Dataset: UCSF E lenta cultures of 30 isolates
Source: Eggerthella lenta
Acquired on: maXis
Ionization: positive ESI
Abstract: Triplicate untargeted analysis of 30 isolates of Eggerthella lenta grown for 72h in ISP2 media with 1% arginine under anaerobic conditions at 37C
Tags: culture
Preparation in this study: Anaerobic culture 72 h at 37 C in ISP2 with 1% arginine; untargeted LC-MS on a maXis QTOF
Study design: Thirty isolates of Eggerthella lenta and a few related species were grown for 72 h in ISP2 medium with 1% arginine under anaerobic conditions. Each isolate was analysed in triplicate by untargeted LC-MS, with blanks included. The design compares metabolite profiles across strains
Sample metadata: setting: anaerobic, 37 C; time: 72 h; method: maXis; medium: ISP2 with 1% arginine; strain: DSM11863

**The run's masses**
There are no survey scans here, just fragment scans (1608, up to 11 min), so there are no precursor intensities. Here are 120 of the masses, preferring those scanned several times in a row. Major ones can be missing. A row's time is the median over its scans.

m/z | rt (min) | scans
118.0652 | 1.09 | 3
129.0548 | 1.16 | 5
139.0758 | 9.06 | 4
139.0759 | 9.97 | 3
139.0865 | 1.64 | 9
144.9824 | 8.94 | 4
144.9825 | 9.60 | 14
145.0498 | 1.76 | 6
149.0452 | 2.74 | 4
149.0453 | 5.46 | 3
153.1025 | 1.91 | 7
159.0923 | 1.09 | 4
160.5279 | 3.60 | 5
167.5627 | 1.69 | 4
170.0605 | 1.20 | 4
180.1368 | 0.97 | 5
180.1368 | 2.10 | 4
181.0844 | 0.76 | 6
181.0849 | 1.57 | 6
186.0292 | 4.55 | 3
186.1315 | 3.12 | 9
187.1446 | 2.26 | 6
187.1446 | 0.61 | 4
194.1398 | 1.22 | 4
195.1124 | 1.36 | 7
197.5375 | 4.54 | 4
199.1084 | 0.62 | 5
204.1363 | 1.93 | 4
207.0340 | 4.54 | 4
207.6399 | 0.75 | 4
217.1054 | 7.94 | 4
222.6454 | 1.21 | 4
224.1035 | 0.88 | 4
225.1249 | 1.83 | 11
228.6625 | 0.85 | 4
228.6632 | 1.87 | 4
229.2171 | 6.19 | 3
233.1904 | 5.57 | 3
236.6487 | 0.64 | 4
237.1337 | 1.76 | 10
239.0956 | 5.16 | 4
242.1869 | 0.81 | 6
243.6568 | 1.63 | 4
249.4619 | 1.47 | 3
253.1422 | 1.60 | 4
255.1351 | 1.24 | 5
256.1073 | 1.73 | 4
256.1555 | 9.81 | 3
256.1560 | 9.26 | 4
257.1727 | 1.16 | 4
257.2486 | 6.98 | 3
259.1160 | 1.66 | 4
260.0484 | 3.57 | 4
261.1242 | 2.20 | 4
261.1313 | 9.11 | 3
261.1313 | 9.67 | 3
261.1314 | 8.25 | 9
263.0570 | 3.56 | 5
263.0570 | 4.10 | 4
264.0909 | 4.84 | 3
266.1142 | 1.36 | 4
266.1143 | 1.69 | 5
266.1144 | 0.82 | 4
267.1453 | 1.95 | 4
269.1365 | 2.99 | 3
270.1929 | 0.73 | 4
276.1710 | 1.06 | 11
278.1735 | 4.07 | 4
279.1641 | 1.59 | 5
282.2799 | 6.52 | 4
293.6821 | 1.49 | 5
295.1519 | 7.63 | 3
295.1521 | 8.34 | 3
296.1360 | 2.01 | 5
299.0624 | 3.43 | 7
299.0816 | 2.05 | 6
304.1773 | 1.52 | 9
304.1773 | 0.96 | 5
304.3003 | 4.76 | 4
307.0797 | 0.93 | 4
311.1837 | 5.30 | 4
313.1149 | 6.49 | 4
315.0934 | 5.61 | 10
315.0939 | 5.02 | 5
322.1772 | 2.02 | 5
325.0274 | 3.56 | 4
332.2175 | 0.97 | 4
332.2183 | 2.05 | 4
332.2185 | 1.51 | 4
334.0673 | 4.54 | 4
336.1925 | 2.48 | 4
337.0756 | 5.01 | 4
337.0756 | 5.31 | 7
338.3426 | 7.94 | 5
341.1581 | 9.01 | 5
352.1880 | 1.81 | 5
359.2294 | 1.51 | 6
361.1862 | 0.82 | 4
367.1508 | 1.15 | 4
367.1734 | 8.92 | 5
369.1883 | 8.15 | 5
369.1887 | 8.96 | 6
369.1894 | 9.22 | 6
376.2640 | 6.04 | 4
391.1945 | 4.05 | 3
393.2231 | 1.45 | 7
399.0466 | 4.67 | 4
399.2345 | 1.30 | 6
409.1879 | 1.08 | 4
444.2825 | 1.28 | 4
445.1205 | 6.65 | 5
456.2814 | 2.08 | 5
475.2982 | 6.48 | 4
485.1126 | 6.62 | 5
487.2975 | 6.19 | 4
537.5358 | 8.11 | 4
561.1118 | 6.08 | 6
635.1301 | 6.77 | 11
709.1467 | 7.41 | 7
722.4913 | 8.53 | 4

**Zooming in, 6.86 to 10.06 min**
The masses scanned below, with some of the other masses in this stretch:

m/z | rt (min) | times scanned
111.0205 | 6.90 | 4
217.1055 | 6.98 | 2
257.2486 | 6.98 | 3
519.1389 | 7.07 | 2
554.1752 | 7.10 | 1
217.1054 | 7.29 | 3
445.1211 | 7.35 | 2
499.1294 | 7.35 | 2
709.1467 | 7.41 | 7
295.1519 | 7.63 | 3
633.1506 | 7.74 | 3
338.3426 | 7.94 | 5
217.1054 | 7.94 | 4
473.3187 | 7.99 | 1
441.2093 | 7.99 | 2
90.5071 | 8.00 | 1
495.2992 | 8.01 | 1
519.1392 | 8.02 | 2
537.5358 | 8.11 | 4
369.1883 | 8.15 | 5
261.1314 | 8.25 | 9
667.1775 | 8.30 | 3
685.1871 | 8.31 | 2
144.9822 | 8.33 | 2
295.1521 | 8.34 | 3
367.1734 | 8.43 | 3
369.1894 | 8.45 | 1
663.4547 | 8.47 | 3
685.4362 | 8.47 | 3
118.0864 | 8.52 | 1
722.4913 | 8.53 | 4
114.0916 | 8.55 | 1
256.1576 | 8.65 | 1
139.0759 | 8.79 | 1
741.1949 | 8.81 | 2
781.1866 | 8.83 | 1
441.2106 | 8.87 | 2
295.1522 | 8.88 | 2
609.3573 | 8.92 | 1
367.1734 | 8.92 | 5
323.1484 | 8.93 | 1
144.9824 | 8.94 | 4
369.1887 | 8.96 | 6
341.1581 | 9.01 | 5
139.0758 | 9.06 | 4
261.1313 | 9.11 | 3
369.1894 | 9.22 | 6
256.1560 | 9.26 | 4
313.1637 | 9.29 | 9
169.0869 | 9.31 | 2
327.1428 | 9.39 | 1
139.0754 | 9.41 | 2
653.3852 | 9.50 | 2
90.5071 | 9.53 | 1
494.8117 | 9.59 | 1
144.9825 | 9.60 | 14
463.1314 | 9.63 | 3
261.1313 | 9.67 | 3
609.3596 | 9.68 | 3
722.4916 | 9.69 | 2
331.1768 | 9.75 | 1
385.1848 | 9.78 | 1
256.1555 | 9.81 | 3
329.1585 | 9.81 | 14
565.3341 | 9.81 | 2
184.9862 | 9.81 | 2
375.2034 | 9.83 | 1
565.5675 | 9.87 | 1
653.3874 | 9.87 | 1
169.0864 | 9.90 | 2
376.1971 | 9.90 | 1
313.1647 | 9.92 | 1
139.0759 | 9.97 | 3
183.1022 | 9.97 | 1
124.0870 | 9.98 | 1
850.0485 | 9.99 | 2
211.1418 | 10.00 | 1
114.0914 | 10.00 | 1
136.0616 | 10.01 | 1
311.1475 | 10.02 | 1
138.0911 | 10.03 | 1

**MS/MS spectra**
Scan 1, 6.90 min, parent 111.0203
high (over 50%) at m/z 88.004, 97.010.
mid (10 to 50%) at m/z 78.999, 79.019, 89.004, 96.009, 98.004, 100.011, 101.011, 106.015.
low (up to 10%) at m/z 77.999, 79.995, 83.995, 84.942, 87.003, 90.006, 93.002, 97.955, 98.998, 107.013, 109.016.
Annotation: Small ions: 96.009 C4H2NO2+.

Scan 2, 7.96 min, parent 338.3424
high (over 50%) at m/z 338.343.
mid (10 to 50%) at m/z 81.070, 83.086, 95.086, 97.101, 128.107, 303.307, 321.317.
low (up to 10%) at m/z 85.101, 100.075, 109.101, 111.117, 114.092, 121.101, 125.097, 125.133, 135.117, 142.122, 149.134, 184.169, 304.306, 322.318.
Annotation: Likely formula C22H43NO ([M+H]+, ion C22H44NO+). Class: Fatty Acyls.
Annotated peaks: 338.343 precursor; 321.317 C22H41O+ (loss of NH3); 303.307 C22H39+ (loss of H2O + NH3); 184.169 C11H22NO+; 149.134 C11H17+; 135.117 C10H15+; 128.107 C7H14NO+; 125.133 C9H17+; 125.097 C8H13O+; 121.101 C9H13+; 114.092 C6H12NO+; 111.117 C8H15+; 109.101 C8H13+; 97.101 C7H13+; 95.086 C7H11+; 85.101 C6H13+; 83.086 C6H11+; 81.070 C6H9+

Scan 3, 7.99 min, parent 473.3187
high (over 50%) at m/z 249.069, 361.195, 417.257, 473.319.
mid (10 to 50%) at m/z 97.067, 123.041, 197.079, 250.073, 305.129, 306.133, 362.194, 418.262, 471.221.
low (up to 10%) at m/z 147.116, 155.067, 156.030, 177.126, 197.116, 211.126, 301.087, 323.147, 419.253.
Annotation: Likely formula C29H45O3P ([M+H]+, ion C29H46O3P+). Class: Benzene and substituted derivatives.
Candidates for C29H45O3P [M+H]+, with the chance of each: CC(C)(C)c1ccc(OP(C)(=O)Oc2ccc(C(C)(C)C)cc2C(C)(C)C)c(C(C)(C)C)c1: 0.25; bis(2,4-ditert-butylphenyl) methyl phosphite, COP(Oc1ccc(C(C)(C)C)cc1C(C)(C)C)Oc1ccc(C(C)(C)C)cc1C(C)(C)C: 0.14; Cc1cc(C(C)(C)C)c(OP(O)Oc2ccc(C(C)(C)C)cc2C(C)(C)C)c(C(C)(C)C)c1: 0.11; something else: 0.50
Annotated peaks: 417.257 C25H38O3P+ (loss of C4H8); 361.195 C21H30O3P+; 305.129 C17H22O3P+; 249.069 C13H14O3P+; 147.116 C11H15+

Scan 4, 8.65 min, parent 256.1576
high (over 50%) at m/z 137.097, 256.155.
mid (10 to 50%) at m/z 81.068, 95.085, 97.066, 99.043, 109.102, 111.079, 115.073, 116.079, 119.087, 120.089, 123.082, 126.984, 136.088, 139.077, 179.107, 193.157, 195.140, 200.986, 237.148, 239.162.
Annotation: Small ions: 109.102 C8H13+.

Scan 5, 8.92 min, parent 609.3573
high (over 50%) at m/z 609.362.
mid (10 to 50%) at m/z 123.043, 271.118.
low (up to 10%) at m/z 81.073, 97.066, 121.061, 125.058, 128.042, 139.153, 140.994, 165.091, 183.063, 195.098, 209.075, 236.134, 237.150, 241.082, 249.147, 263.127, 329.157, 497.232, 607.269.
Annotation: Unassigned.

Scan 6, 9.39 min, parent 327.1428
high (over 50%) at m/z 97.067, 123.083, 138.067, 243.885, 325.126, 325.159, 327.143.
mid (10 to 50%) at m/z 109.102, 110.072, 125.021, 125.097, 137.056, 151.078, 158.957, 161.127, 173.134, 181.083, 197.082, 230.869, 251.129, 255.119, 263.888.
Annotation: Tentative composition C14H24NaO7+. This spectrum alone may not be enough to confirm it. Much of the strong signal is not assigned to this ion.

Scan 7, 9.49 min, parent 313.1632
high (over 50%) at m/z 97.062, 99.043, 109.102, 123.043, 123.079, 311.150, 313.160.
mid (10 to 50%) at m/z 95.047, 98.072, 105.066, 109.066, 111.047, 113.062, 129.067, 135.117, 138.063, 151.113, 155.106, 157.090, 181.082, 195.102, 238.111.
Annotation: Small ions: 135.117 C10H15+, 109.102 C8H13+.

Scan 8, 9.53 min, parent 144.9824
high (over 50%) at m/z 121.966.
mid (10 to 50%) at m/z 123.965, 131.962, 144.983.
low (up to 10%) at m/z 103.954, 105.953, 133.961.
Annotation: Reads as inorganic or metal-containing ion.

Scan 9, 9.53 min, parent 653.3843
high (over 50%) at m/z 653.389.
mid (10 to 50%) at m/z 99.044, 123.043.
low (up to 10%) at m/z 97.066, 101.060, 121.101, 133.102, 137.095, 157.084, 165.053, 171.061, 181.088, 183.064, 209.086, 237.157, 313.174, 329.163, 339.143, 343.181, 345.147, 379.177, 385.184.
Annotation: Small ions: 133.102 C10H13+, 121.101 C9H13+, 101.060 C5H9O2+, 97.066 C6H9O+.

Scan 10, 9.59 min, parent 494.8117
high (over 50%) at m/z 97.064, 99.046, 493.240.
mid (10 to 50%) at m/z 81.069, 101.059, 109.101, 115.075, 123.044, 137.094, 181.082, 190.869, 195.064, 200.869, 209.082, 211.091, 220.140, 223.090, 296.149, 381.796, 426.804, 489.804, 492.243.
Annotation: Small ions: 109.101 C8H13+, 81.069 C6H9+.

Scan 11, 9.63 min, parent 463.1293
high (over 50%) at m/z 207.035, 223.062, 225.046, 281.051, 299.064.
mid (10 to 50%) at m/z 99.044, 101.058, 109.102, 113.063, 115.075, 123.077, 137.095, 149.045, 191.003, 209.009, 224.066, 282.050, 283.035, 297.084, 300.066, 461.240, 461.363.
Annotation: Small ions: 109.102 C8H13+.

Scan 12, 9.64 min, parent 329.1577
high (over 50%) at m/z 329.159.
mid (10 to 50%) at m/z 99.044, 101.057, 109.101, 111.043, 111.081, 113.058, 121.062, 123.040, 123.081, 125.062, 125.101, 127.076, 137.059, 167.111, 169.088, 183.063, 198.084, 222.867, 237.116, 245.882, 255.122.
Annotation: Tentative composition C14H26NaO7+. This ion alone may not settle the call.

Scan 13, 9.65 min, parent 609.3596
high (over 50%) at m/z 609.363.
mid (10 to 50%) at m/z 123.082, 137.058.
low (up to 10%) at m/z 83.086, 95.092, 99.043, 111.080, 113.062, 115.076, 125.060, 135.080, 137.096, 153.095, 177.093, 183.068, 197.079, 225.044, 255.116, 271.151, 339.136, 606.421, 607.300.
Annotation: Tentative composition C31H54NaO10+. This scan alone may not settle the call.
Annotated peaks: 609.363 precursor; 271.151 C12H24NaO5+; 197.079 C8H14NaO4+; 137.096 C9H13O+; 137.058 C6H10NaO2+; 135.080 C9H11O+; 125.060 C7H9O2+; 115.076 C6H11O2+; 111.080 C7H11O+; 99.043 C3H8NaO2+; 83.086 C6H11+

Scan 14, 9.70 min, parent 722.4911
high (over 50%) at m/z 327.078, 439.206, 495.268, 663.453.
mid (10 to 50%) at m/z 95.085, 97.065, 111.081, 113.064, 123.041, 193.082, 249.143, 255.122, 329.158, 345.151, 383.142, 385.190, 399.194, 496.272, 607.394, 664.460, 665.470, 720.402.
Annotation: Small ions: 111.081 C7H11O+, 95.085 C7H11+.

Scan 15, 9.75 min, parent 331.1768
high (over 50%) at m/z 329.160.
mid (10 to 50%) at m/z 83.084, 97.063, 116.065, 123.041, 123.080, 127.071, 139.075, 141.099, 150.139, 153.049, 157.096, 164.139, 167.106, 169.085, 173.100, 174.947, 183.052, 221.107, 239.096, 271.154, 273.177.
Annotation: Tentative composition C16H27O7+. This ion alone may not settle the call. Much of the strong signal is not assigned to this ion.

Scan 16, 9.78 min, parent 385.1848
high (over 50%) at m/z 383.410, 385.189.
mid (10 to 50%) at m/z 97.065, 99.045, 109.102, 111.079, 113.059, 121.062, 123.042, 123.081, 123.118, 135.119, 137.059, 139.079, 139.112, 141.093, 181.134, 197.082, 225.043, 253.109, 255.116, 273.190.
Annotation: Tentative composition C19H29O8+. This scan alone may not settle the call.

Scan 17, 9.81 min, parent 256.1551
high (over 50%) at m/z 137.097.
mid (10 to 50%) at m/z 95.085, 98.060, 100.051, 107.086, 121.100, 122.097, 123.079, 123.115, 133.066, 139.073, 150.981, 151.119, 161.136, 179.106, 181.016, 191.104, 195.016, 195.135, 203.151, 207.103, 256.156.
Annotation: Tentative composition C13H22NO4+.
Annotated peaks: 256.156 precursor; 207.103 C12H15O3+; 179.106 C11H15O2+ (loss of C2H7NO2); 137.097 C9H13O+; 122.097 C8H12N+; 121.100 C9H13+; 107.086 C8H11+; 98.060 C5H8NO+; 95.085 C7H11+

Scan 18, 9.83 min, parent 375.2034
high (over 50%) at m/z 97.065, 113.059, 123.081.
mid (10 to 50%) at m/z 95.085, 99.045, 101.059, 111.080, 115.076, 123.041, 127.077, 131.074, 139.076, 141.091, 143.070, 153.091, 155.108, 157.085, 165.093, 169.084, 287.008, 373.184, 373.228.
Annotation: Small ions: 155.108 C9H15O2+, 139.076 C8H11O2+, 115.076 C6H11O2+, 99.045 C5H7O2+, 95.085 C7H11+. Ranked ion formulas (unconfirmed): C19H27N4O4+, score 0.24.

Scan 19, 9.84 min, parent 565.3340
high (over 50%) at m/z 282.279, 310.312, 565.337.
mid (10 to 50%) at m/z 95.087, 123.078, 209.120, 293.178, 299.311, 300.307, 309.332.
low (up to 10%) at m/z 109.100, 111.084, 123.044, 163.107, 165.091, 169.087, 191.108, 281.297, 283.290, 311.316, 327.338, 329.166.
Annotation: Small ions: 163.107 C6H15N2O3+.

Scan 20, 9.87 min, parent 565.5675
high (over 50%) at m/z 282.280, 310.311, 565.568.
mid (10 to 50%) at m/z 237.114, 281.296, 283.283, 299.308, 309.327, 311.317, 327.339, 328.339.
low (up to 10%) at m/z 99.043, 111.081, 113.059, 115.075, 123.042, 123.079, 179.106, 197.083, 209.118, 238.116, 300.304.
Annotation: Likely N-[2-(hexadecanoylamino)ethyl]octadecanamide, CCCCCCCCCCCCCCCCCC(=O)NCCNC(=O)CCCCCCCCCCCCCCC or a close isomer (C36H72N2O2, [M+H]+).
Annotated peaks: 565.568 precursor; 327.339 C20H43N2O+; 310.311 C20H40NO+; 309.327 C20H41N2+; 299.308 C18H39N2O+; 282.280 C18H36NO+; 281.296 C18H37N2+; 179.106 C11H15O2+; 115.075 C6H11O2+; 113.059 C6H9O2+; 111.081 C7H11O+

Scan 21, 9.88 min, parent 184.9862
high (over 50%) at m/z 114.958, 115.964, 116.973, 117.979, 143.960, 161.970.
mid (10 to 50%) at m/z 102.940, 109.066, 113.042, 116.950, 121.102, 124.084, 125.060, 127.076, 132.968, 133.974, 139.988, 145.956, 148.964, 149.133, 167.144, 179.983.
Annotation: Reads as inorganic or metal-containing ion.

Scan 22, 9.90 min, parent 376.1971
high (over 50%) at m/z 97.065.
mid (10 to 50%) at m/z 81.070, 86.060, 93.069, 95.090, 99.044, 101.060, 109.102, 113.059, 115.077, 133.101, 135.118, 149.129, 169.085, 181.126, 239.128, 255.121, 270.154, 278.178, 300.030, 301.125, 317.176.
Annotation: Small ions: 135.118 C10H15+, 133.101 C10H13+, 109.102 C8H13+, 86.060 C4H8NO+, 81.070 C6H9+.

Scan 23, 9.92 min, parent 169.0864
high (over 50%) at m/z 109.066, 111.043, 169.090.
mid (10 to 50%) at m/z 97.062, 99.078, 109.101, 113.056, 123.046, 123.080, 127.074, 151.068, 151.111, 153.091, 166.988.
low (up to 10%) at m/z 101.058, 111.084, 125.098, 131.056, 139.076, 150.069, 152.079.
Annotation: Neutral losses: CH2O2 to 123.080, C2H4O2 to 109.066. Small ions: 109.101 C8H13+, 109.066 C7H9O+.

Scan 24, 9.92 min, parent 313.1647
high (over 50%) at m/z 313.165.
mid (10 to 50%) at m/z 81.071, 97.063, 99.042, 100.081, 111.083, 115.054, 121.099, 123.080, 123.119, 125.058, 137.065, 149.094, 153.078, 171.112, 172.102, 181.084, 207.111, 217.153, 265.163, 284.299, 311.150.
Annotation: Tentative composition C16H25O6+. This scan alone may not settle the call. Much of the strong signal is not assigned to this ion.

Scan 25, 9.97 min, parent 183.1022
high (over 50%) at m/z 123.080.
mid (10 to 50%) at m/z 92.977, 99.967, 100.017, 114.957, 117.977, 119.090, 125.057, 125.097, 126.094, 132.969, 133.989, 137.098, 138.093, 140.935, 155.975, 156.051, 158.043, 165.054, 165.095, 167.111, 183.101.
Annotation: Tentative composition C10H15O3+. Much of the strong signal is not assigned to this ion.

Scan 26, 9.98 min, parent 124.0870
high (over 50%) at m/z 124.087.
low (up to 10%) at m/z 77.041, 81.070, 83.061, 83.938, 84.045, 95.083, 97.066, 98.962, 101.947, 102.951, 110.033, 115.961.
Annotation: Tentative composition C6H10N3+. This scan alone may not settle the call.

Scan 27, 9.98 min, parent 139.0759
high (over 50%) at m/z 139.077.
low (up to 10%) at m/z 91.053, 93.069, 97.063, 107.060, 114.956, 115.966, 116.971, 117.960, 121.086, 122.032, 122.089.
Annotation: Likely formula C8H10O2 ([M+H]+, ion C8H11O2+).

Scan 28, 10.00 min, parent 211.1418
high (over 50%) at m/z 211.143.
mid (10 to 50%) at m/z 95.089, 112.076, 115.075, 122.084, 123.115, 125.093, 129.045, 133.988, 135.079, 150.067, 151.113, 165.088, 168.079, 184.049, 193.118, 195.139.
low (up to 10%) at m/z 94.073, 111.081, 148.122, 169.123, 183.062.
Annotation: Unknown.

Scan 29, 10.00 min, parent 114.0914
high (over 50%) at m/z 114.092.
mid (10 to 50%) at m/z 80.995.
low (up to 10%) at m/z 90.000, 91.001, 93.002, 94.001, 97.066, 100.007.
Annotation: Tentative composition C6H12NO+.

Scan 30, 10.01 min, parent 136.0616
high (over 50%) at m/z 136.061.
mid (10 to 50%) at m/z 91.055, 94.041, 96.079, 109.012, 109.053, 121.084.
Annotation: Tentative composition C5H6N5+. This scan alone may not settle the call.

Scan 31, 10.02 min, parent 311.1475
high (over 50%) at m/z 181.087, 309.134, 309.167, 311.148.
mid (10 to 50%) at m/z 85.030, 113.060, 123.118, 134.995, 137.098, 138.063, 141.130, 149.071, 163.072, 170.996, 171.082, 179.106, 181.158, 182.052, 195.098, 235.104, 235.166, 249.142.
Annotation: Tentative composition C14H24NaO6+. This spectrum alone may not be enough to confirm it.

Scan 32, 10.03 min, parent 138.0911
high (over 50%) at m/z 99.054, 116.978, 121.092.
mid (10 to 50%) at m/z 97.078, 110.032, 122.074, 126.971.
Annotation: The ion is C8H12NO+. This scan alone may not settle the call.

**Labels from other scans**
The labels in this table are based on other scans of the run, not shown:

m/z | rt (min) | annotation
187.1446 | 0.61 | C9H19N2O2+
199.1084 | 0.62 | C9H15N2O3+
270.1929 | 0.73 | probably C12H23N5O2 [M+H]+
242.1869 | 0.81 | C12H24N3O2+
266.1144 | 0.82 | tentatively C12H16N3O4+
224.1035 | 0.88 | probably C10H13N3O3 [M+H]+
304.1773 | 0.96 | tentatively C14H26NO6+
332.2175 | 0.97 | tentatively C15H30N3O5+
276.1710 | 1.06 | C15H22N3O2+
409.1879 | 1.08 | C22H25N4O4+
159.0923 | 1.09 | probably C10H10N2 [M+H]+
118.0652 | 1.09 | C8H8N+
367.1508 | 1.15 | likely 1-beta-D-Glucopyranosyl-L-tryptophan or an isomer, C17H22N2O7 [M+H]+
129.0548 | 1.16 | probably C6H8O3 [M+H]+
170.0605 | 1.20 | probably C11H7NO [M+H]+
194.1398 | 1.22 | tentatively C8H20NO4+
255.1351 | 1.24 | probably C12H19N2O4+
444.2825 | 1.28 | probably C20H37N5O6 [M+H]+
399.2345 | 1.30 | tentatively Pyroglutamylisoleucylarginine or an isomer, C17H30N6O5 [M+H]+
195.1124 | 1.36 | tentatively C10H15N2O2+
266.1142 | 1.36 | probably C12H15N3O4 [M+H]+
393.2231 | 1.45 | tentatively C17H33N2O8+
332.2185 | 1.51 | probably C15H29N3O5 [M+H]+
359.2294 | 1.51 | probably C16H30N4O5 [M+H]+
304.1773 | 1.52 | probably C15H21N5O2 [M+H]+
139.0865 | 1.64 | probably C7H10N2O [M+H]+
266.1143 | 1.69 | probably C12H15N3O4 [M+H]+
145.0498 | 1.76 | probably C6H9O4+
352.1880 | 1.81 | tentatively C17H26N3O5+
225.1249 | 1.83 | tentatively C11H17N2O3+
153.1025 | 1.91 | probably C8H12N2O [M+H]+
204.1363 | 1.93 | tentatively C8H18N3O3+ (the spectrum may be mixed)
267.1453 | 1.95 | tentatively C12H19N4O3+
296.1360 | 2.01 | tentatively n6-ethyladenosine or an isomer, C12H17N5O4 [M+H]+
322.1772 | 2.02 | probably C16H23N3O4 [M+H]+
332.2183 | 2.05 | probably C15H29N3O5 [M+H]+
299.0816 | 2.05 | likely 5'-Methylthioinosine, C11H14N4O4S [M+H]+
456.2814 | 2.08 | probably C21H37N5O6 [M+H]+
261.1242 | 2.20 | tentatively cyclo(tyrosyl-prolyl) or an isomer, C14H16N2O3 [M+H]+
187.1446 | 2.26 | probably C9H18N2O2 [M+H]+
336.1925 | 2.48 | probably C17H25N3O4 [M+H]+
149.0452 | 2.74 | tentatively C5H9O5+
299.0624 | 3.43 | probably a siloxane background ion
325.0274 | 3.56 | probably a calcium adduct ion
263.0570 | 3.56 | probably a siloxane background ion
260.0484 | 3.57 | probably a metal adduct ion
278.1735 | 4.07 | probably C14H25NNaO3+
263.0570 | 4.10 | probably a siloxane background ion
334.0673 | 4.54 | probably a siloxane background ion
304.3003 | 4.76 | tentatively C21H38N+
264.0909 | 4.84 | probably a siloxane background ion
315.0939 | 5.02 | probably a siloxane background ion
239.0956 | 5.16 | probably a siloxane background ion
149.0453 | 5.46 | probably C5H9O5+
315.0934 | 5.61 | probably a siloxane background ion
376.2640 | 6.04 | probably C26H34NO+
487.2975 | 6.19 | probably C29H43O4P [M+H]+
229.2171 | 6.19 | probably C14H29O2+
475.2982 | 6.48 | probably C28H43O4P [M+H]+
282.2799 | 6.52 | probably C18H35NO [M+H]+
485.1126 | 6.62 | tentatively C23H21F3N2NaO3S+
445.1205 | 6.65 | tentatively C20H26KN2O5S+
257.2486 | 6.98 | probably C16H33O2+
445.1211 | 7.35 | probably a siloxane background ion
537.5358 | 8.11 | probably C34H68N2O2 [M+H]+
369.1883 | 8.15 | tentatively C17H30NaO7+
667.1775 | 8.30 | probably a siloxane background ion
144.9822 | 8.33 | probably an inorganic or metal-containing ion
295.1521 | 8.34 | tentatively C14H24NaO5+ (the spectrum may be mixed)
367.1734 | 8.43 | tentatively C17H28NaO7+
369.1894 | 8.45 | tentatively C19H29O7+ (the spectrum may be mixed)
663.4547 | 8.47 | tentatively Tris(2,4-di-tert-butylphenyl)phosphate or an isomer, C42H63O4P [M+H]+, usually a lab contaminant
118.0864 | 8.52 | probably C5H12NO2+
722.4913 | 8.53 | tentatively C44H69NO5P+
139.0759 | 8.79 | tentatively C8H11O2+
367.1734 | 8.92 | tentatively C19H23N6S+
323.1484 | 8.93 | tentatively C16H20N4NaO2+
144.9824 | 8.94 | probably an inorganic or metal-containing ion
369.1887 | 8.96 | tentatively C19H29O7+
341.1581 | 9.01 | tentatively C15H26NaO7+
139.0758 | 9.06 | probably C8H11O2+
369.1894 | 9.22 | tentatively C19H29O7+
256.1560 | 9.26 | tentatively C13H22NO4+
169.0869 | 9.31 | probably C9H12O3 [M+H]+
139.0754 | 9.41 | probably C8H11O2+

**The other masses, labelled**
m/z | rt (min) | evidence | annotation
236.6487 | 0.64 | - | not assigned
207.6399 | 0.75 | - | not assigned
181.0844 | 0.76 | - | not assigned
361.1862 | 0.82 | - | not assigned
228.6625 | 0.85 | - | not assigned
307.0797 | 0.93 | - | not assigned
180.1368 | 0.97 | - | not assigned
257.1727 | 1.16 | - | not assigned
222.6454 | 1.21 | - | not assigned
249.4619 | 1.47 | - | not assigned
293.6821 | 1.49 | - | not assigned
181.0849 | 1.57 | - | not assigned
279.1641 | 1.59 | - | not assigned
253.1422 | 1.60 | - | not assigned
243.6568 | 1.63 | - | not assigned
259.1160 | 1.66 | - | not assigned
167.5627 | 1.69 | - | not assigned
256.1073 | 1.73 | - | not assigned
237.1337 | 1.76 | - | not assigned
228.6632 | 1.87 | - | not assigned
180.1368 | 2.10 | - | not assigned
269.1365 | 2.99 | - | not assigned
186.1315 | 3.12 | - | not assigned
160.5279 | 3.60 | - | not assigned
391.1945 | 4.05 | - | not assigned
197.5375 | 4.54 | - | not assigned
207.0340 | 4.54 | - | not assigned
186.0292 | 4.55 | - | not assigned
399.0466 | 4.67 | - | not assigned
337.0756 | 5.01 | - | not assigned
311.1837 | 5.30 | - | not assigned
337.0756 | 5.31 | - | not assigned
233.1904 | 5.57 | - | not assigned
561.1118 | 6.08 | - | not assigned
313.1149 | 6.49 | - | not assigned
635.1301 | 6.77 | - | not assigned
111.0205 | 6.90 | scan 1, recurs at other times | not assigned (perhaps background, or a peak's tail)
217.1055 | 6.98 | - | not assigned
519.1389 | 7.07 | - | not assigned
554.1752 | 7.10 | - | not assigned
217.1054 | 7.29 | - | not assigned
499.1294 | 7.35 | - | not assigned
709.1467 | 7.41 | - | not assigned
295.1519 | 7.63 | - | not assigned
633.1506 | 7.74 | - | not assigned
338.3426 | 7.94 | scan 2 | probably C22H43NO [M+H]+
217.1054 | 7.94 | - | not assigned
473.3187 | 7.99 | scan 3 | probably C29H45O3P [M+H]+
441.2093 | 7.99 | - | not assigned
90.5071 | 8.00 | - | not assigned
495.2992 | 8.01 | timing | probably [M+Na]+ of the molecule that gives 473.3187 (C29H45O3P)
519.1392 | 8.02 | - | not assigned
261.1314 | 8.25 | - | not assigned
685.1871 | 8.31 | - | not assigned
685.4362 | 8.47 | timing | probably [M+Na]+ of the molecule that gives 663.4547 (tentatively Tris(2,4-di-tert-butylphenyl)phosphate or an isomer), usually a lab contaminant
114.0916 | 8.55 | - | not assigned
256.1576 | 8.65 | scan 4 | not assigned
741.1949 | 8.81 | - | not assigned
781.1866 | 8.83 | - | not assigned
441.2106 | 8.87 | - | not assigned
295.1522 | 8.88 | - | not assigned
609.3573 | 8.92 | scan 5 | not assigned
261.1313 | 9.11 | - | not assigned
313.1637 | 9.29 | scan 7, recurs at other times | not assigned (perhaps background, or a peak's tail)
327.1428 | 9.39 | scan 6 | tentatively C14H24NaO7+ (the spectrum may be mixed)
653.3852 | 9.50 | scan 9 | not assigned
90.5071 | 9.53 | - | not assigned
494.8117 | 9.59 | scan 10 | not assigned
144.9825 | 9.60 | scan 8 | probably an inorganic or metal-containing ion
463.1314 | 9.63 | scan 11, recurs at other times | not assigned (perhaps background, or a peak's tail)
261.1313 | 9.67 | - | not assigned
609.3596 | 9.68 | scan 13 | tentatively C31H54NaO10+
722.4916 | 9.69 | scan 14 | not assigned
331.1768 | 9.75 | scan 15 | tentatively C16H27O7+ (the spectrum may be mixed)
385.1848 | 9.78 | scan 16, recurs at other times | tentatively C19H29O8+ (perhaps background, or a peak's tail)
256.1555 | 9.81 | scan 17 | tentatively C13H22NO4+
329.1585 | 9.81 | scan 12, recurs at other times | tentatively C14H26NaO7+ (perhaps background, or a peak's tail)
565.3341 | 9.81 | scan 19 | not assigned
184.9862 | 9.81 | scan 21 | probably an inorganic or metal-containing ion
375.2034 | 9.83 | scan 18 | not assigned
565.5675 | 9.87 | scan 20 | likely N-[2-(hexadecanoylamino)ethyl]octadecanamide or an isomer, C36H72N2O2 [M+H]+, usually a lab contaminant
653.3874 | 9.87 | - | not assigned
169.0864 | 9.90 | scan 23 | not assigned
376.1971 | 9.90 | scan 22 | not assigned
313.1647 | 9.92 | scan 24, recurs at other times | tentatively C16H25O6+ (the spectrum may be mixed) (perhaps background, or a peak's tail)
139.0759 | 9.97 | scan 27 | probably C8H10O2 [M+H]+
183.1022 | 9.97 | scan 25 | tentatively C10H15O3+ (the spectrum may be mixed)
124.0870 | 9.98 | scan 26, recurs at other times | tentatively C6H10N3+ (perhaps background, or a peak's tail)
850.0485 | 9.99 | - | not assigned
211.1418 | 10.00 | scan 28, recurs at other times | not assigned (perhaps background, or a peak's tail)
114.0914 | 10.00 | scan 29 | tentatively C6H12NO+
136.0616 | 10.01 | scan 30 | tentatively C5H6N5+
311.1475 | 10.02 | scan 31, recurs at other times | tentatively C14H24NaO6+ (perhaps background, or a peak's tail)
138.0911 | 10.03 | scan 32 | probably C8H12NO+

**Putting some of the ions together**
- At 7.99 min, 2 masses probably come from one molecule, C29H45O3P: 473.3187 [M+H]+ and 495.2992 [M+Na]+.
- At 8.47 min, 2 masses probably come from one molecule, tentatively Tris(2,4-di-tert-butylphenyl)phosphate or an isomer (C42H63O4P), usually a lab contaminant: 663.4547 [M+H]+ and 685.4362 [M+Na]+.